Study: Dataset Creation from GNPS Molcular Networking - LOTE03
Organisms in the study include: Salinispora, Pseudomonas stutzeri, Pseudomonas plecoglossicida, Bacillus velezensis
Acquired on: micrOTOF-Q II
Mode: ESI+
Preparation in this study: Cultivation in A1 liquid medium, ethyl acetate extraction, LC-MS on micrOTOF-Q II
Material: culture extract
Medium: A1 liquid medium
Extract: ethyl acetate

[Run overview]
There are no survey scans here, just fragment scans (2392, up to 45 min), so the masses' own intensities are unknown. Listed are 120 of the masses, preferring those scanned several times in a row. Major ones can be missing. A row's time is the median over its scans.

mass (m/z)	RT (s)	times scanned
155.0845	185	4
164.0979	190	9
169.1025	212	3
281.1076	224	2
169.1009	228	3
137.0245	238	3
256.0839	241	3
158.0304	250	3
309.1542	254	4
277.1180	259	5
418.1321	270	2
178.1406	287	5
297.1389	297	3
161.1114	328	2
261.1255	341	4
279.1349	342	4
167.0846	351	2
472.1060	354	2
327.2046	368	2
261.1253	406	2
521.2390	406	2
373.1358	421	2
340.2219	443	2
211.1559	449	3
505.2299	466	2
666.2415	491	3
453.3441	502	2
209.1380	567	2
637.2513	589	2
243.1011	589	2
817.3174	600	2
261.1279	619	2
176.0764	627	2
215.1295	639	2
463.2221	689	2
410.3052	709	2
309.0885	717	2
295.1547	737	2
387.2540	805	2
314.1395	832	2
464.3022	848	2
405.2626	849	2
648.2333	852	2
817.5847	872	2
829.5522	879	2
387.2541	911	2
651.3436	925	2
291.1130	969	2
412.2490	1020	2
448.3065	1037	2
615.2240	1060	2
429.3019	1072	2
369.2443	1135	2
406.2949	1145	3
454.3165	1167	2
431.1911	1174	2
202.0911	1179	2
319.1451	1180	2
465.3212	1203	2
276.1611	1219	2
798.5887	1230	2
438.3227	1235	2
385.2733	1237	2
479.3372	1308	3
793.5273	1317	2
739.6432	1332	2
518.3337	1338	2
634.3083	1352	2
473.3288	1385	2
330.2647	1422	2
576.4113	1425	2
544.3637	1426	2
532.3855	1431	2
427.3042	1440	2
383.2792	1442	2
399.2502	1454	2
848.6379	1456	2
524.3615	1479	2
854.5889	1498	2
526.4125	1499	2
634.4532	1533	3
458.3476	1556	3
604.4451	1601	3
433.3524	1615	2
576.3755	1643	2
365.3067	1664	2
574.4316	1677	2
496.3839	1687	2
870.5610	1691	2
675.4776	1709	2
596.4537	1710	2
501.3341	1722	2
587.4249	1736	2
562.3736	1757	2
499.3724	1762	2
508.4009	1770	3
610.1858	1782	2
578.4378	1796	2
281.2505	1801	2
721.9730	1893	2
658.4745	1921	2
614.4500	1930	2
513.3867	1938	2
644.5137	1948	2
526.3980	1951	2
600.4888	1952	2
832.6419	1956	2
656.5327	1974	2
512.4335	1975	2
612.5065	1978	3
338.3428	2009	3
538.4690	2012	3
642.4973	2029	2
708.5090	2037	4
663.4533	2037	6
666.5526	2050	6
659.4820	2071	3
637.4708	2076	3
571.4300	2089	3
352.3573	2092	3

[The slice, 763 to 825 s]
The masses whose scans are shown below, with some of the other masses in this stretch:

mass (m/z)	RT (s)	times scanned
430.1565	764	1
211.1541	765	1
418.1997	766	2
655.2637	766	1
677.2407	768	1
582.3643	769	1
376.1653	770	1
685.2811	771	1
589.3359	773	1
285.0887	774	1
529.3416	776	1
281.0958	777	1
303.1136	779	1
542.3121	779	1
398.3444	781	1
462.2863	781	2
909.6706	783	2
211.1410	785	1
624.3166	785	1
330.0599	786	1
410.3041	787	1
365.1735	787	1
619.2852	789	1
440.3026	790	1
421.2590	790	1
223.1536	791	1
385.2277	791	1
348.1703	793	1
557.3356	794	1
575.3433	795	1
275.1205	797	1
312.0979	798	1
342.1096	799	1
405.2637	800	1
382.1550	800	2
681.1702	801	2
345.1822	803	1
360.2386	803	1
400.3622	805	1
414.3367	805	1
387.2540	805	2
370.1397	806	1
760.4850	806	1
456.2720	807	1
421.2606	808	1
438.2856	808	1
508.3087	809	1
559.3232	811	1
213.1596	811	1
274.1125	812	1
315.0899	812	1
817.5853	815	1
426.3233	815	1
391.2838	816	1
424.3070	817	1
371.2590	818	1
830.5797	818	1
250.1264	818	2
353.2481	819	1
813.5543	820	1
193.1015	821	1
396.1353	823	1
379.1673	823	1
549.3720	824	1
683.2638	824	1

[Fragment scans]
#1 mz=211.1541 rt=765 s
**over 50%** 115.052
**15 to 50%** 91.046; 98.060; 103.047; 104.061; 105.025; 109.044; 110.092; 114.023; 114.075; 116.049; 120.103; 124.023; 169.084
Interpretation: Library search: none. Formula: undetermined.

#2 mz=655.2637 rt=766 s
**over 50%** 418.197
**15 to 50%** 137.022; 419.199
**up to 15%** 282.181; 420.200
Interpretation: Tentatively CC(O)C(NC(=O)c1cccc(O)c1O)C(=O)N(CCCCNC(=O)c1cccc(O)c1O)CCCNC(=O)c1cccc(O)c1O or a related isomer (C32H38N4O11, [M+H]+). Estimated probability 0.51. Likely class: Benzene and substituted derivatives.
Structure candidates for C32H38N4O11 [M+H]+, most likely first:
CC(O)C(NC(=O)c1cccc(O)c1O)C(=O)N(CCCCNC(=O)c1cccc(O)c1O)CCCNC(=O)c1cccc(O)c1O (37%)
O=C(NC(C(=O)N(CCCCNC(=O)c1cccc(O)c1O)CCCNC(=O)c1cccc(O)c1O)C(O)CO)c1ccccc1O (in silico) (4%)
other (59%)
Peak assignments:
137.022: C5H3N3O2+•
418.197: C21H28N3O6+

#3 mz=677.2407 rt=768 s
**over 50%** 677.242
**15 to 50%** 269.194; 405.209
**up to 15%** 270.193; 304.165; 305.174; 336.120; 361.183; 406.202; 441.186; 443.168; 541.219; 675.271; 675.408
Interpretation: Elutes with scan 2, and together they fit one molecule, C32H38N4O11, as [M+H]+ there and [M+Na]+ here. The ion is then C32H38N4NaO11+.
Peak assignments:
269.194: C11H26N4NaO2+
270.193: C15H25N3Na+
677.242: C32H38N4NaO11+ precursor

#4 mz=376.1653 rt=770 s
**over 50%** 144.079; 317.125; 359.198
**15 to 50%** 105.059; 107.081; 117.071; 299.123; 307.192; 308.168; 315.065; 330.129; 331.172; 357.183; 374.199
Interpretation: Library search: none. Formula: undetermined. Small ions: 107.081 C3H11N2O2+.

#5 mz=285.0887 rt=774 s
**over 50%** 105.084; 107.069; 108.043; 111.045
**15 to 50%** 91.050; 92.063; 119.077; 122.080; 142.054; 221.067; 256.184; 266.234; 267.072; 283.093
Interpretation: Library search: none. Candidate ion formulas, none certain: C13H18O5P+ 0.11. Small ions: 111.045 C6H7O2+.

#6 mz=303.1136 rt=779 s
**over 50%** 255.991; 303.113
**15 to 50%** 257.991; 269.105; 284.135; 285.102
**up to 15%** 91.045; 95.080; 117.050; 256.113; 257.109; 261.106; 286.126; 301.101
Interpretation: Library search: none. Formula: undetermined. Mass differences fit H2O to 285.102, CH2O2 to 257.109.

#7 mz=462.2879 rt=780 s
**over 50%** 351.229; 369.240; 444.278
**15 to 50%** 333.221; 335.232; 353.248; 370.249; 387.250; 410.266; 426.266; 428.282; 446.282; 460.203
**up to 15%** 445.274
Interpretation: Ion C26H40NO6+, likely [M+H]+ of C26H39NO6; structure open.

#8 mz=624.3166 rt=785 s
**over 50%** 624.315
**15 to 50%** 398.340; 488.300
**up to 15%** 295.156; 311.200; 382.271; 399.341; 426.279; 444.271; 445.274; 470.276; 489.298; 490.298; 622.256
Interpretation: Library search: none. Candidate ion formulas, none certain: C28H51NO12P+ 0.13.

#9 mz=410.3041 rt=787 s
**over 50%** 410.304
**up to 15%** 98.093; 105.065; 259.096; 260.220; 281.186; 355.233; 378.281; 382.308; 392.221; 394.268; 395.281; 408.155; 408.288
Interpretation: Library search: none. Formula: undetermined. Mass differences fit CO to 382.308. Small ions: 105.065 C3H9N2O2+.

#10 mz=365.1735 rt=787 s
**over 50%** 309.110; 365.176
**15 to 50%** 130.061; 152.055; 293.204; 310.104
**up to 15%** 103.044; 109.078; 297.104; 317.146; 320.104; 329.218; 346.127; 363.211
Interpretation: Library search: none. Formula: undetermined. Mass differences fit C4H8 to 309.110.

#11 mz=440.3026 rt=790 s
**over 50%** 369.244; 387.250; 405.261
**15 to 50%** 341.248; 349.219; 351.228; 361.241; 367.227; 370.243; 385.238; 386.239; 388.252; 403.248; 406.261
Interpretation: Ion formula probably C24H42NO6+. This spectrum alone may not be enough to confirm it.

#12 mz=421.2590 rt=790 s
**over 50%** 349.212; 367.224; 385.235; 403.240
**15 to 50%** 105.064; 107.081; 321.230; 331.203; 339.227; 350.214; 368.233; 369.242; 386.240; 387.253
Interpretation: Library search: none. Formula: undetermined. Small ions: 107.081 C3H11N2O2+.

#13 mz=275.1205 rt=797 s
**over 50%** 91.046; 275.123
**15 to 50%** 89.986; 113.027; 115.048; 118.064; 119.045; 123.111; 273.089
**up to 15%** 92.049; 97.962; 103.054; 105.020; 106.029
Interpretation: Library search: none. Formula: undetermined. Small ions: 103.054 C8H7+.

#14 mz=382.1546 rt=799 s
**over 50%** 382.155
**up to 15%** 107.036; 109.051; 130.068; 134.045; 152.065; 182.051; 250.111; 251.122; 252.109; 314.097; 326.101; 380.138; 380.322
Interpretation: [M+H]+ of C16H23N5O4S; best candidate, uncertain: CSc1nc(NCC=C(C)C)c2ncn(C3OC(CO)C(O)C3O)c2n1. Estimated probability 0.68. Likely class: Purine nucleosides.
Structure candidates for C16H23N5O4S [M+H]+, most likely first:
CSc1nc(NCC=C(C)C)c2ncn(C3OC(CO)C(O)C3O)c2n1 (68%)
other (32%)
Peak assignments:
107.036: C4H3N4+
109.051: C4H5N4+
130.068: C6H12NS+
134.045: C4H8NO4+
152.065: C9H12S+•
182.051: C8H10N2OS+•
251.122: C13H19N2OS+
252.109: C10H14N5O3+
382.155: C16H24N5O4S+ precursor

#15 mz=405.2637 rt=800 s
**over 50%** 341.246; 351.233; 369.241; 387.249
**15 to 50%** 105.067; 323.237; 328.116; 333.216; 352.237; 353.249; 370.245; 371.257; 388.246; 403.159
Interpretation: Ion C24H37O5+, likely [M+H]+ of C24H36O5; structure open.

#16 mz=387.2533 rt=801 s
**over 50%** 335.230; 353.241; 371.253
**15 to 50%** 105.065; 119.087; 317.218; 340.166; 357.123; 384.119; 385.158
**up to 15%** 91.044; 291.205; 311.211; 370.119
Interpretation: Ion formula C24H35O4+; adduct and structure open. A better scan would help confirm this.

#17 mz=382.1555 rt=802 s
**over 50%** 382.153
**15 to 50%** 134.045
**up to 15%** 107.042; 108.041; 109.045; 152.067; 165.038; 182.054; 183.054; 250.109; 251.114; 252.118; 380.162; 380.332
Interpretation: [M+H]+ of C16H23N5O4S; best candidate, uncertain: CSc1nc(NCC=C(C)C)c2ncn(C3OC(CO)C(O)C3O)c2n1. Estimated probability 0.70. Likely class: Purine nucleosides.
Structure candidates for C16H23N5O4S [M+H]+, most likely first:
CSc1nc(NCC=C(C)C)c2ncn(C3OC(CO)C(O)C3O)c2n1 (70%)
other (30%)
Peak assignments:
134.045: C4H8NO4+
152.067: C3H10N3O4+
165.038: C9H9OS+
382.153: C16H24N5O4S+ precursor

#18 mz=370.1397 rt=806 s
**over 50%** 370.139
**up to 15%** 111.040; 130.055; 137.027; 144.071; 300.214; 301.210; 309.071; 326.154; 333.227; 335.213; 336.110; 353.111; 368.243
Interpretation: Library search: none. Formula: undetermined. Mass differences fit NH3 to 353.111.

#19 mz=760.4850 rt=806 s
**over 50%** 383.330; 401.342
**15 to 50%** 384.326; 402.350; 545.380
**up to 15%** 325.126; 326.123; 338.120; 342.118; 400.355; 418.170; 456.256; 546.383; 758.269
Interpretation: Ion formula C39H70NO13+; adduct and structure open. Estimated probability 0.97. Likely class: Steroids and steroid derivatives.
Peak assignments:
326.123: C15H20NO7+
338.120: C23H16NO2+
342.118: C15H20NO8+
383.330: C27H43O+
384.326: C26H42NO+
401.342: C27H45O2+
402.350: C27H46O2+•
418.170: C18H28NO10+

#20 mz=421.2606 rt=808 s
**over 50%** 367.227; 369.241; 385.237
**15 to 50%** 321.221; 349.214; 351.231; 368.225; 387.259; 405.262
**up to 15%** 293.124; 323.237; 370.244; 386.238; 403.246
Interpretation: Ion C24H37O6+, likely [M+H]+ of C24H36O6; structure open.

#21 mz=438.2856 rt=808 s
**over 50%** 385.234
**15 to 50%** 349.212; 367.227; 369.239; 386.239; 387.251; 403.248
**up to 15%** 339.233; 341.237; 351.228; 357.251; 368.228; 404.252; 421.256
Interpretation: Appears at about the same time as scan 20, and the two masses fit one molecule, C24H36O6, as [M+H]+ there and [M+NH4]+ here. The ion is then C24H40NO6+.

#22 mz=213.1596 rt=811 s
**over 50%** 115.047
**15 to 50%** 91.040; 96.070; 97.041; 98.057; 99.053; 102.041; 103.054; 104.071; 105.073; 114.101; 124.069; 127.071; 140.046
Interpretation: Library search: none. Formula: undetermined. Small ions: 104.071 C4H10NO2+.

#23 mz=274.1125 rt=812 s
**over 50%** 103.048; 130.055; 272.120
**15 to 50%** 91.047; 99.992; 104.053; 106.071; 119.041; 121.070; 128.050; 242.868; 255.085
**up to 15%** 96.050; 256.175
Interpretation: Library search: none. Formula: undetermined. Small ions: 128.050 C9H6N+.

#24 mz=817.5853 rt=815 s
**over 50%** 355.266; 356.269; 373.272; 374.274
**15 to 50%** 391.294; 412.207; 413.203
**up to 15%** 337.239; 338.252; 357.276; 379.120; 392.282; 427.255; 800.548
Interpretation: Ion formula C48H81O10+; adduct and structure open.

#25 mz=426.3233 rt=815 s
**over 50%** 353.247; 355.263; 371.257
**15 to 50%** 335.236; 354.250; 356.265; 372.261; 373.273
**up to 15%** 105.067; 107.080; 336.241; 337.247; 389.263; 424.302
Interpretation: Tentatively cholic acid, CC(CCC(=O)O)C1CCC2C3C(O)CC4CC(O)CCC4(C)C3CC(O)C12C or a related isomer (C24H40O5, [M+NH4]+). Much of the strong signal is not assigned to this ion.

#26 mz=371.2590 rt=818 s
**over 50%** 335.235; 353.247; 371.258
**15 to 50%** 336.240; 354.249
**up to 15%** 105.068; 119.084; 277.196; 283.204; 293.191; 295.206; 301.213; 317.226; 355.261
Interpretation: Ion formula C24H35O3+; adduct and structure open. Estimated probability 0.99. Likely class: Steroids and steroid derivatives.
Peak assignments:
277.196: C21H25+
293.191: C21H25O+
295.206: C21H27O+ loss of C3H8O2
317.226: C24H29+ loss of 3 H2O
335.235: C24H31O+ loss of 2 H2O
353.247: C24H33O2+ loss of H2O
371.258: C24H35O3+ precursor

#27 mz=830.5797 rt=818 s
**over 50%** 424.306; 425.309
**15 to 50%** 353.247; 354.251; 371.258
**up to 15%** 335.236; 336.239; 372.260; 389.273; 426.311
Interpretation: Ion formula C48H80NO10+; adduct and structure open. This ion alone may not settle the call. Estimated probability 0.90.
Peak assignments:
335.236: C24H31O+
336.239: C16H34NO6+
353.247: C24H33O2+
354.251: C16H36NO7+
371.258: C24H35O3+
424.306: C24H42NO5+
425.309: C21H45O8+

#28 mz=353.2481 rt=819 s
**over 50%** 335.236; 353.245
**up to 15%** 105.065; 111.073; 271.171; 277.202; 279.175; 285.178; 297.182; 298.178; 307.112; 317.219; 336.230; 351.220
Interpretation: Ion formula probably C24H33O2+. Estimated probability 0.88.
Structure candidates for C24H34O3 [M+H-H2O]+, most likely first:
3-oxochola-4,6-dien-24-oate, CC(CCC(=O)O)C1CCC2C3C=CC4=CC(=O)CCC4(C)C3CCC12C (25%)
other (75%)
Peak assignments:
271.171: C18H23O2+ loss of C6H10
279.175: C20H23O+ loss of C4H10O
335.236: C24H31O+ loss of H2O
353.245: C24H33O2+ precursor

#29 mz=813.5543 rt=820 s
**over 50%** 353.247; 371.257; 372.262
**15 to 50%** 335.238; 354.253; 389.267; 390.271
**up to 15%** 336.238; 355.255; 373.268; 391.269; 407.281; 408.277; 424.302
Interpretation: Ion formula C48H77O10+; adduct and structure open. Estimated probability 1.00. Likely class: Steroids and steroid derivatives.
Peak assignments:
335.238: C24H31O+
353.247: C24H33O2+
371.257: C24H35O3+
389.267: C24H37O4+
407.281: C24H39O5+

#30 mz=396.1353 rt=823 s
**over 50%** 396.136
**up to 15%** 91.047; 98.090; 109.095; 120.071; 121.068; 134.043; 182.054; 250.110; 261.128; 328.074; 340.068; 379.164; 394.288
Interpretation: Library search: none. Formula: undetermined. Mass differences fit C5H8 to 328.074.

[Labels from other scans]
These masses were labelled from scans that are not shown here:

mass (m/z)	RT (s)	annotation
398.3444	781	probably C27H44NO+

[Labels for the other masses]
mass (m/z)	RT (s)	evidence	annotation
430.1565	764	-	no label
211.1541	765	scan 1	no label
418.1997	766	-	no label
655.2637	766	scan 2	tentatively CC(O)C(NC(=O)c1cccc(O)c1O)C(=O)N(CCCCNC(=O)c1cccc(O)c1O)CCCNC(=O)c1cccc(O)c1O or an isomer, C32H38N4O11 [M+H]+
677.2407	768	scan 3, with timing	probably [M+Na]+ of the molecule that gives 655.2637 (C32H38N4O11)
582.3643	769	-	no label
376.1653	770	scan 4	no label
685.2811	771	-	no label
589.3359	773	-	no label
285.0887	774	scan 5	no label
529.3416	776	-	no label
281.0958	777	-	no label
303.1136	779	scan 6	no label
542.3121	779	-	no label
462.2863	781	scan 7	probably C26H39NO6 [M+H]+
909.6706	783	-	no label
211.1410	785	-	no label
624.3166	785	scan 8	no label
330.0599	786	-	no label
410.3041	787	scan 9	no label
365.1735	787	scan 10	no label
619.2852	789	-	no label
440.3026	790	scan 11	tentatively C24H42NO6+
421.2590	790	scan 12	no label
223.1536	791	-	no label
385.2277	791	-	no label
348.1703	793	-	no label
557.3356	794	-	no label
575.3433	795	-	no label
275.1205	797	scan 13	no label
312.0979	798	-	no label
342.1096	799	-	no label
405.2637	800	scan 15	probably C24H36O5 [M+H]+
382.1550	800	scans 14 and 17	tentatively CSc1nc(NCC=C(C)C)c2ncn(C3OC(CO)C(O)C3O)c2n1, C16H23N5O4S [M+H]+
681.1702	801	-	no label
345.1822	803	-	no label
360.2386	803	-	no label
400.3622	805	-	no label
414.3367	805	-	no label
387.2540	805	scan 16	probably C24H35O4+
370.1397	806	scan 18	no label
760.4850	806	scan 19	C39H70NO13+
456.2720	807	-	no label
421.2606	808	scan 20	probably C24H36O6 [M+H]+
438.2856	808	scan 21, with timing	probably [M+NH4]+ of the molecule that gives 421.2606 (C24H36O6)
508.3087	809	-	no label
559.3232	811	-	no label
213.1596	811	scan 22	no label
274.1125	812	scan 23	no label
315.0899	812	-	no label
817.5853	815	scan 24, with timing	probably [2M+H]+ of the molecule that gives 426.3233 (tentatively cholic acid or an isomer)
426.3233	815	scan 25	tentatively cholic acid or an isomer, C24H40O5 [M+NH4]+ (the spectrum may be mixed)
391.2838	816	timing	probably [M+H-H2O]+ of the molecule that gives 426.3233 (tentatively cholic acid or an isomer)
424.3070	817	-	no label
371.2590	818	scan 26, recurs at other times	C24H35O3+ (perhaps background, or a peak's tail)
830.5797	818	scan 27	probably C48H80NO10+
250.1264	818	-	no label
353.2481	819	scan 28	tentatively C24H33O2+
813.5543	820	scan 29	C48H77O10+
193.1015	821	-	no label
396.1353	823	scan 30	no label
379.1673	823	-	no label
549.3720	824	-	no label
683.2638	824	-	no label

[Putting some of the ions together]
- At 766 s, 2 masses probably come from one molecule, tentatively CC(O)C(NC(=O)c1cccc(O)c1O)C(=O)N(CCCCNC(=O)c1cccc(O)c1O)CCCNC(=O)c1cccc(O)c1O or an isomer (C32H38N4O11): 655.2637 [M+H]+ and 677.2407 [M+Na]+.
- At 808 s, 2 masses probably come from one molecule, C24H36O6: 421.2606 [M+H]+ and 438.2856 [M+NH4]+.
- At 815 s, 3 masses probably come from one molecule, tentatively cholic acid or an isomer (C24H40O5): 426.3233 [M+NH4]+, 391.2838 [M+H-H2O]+ and 817.5853 [2M+H]+.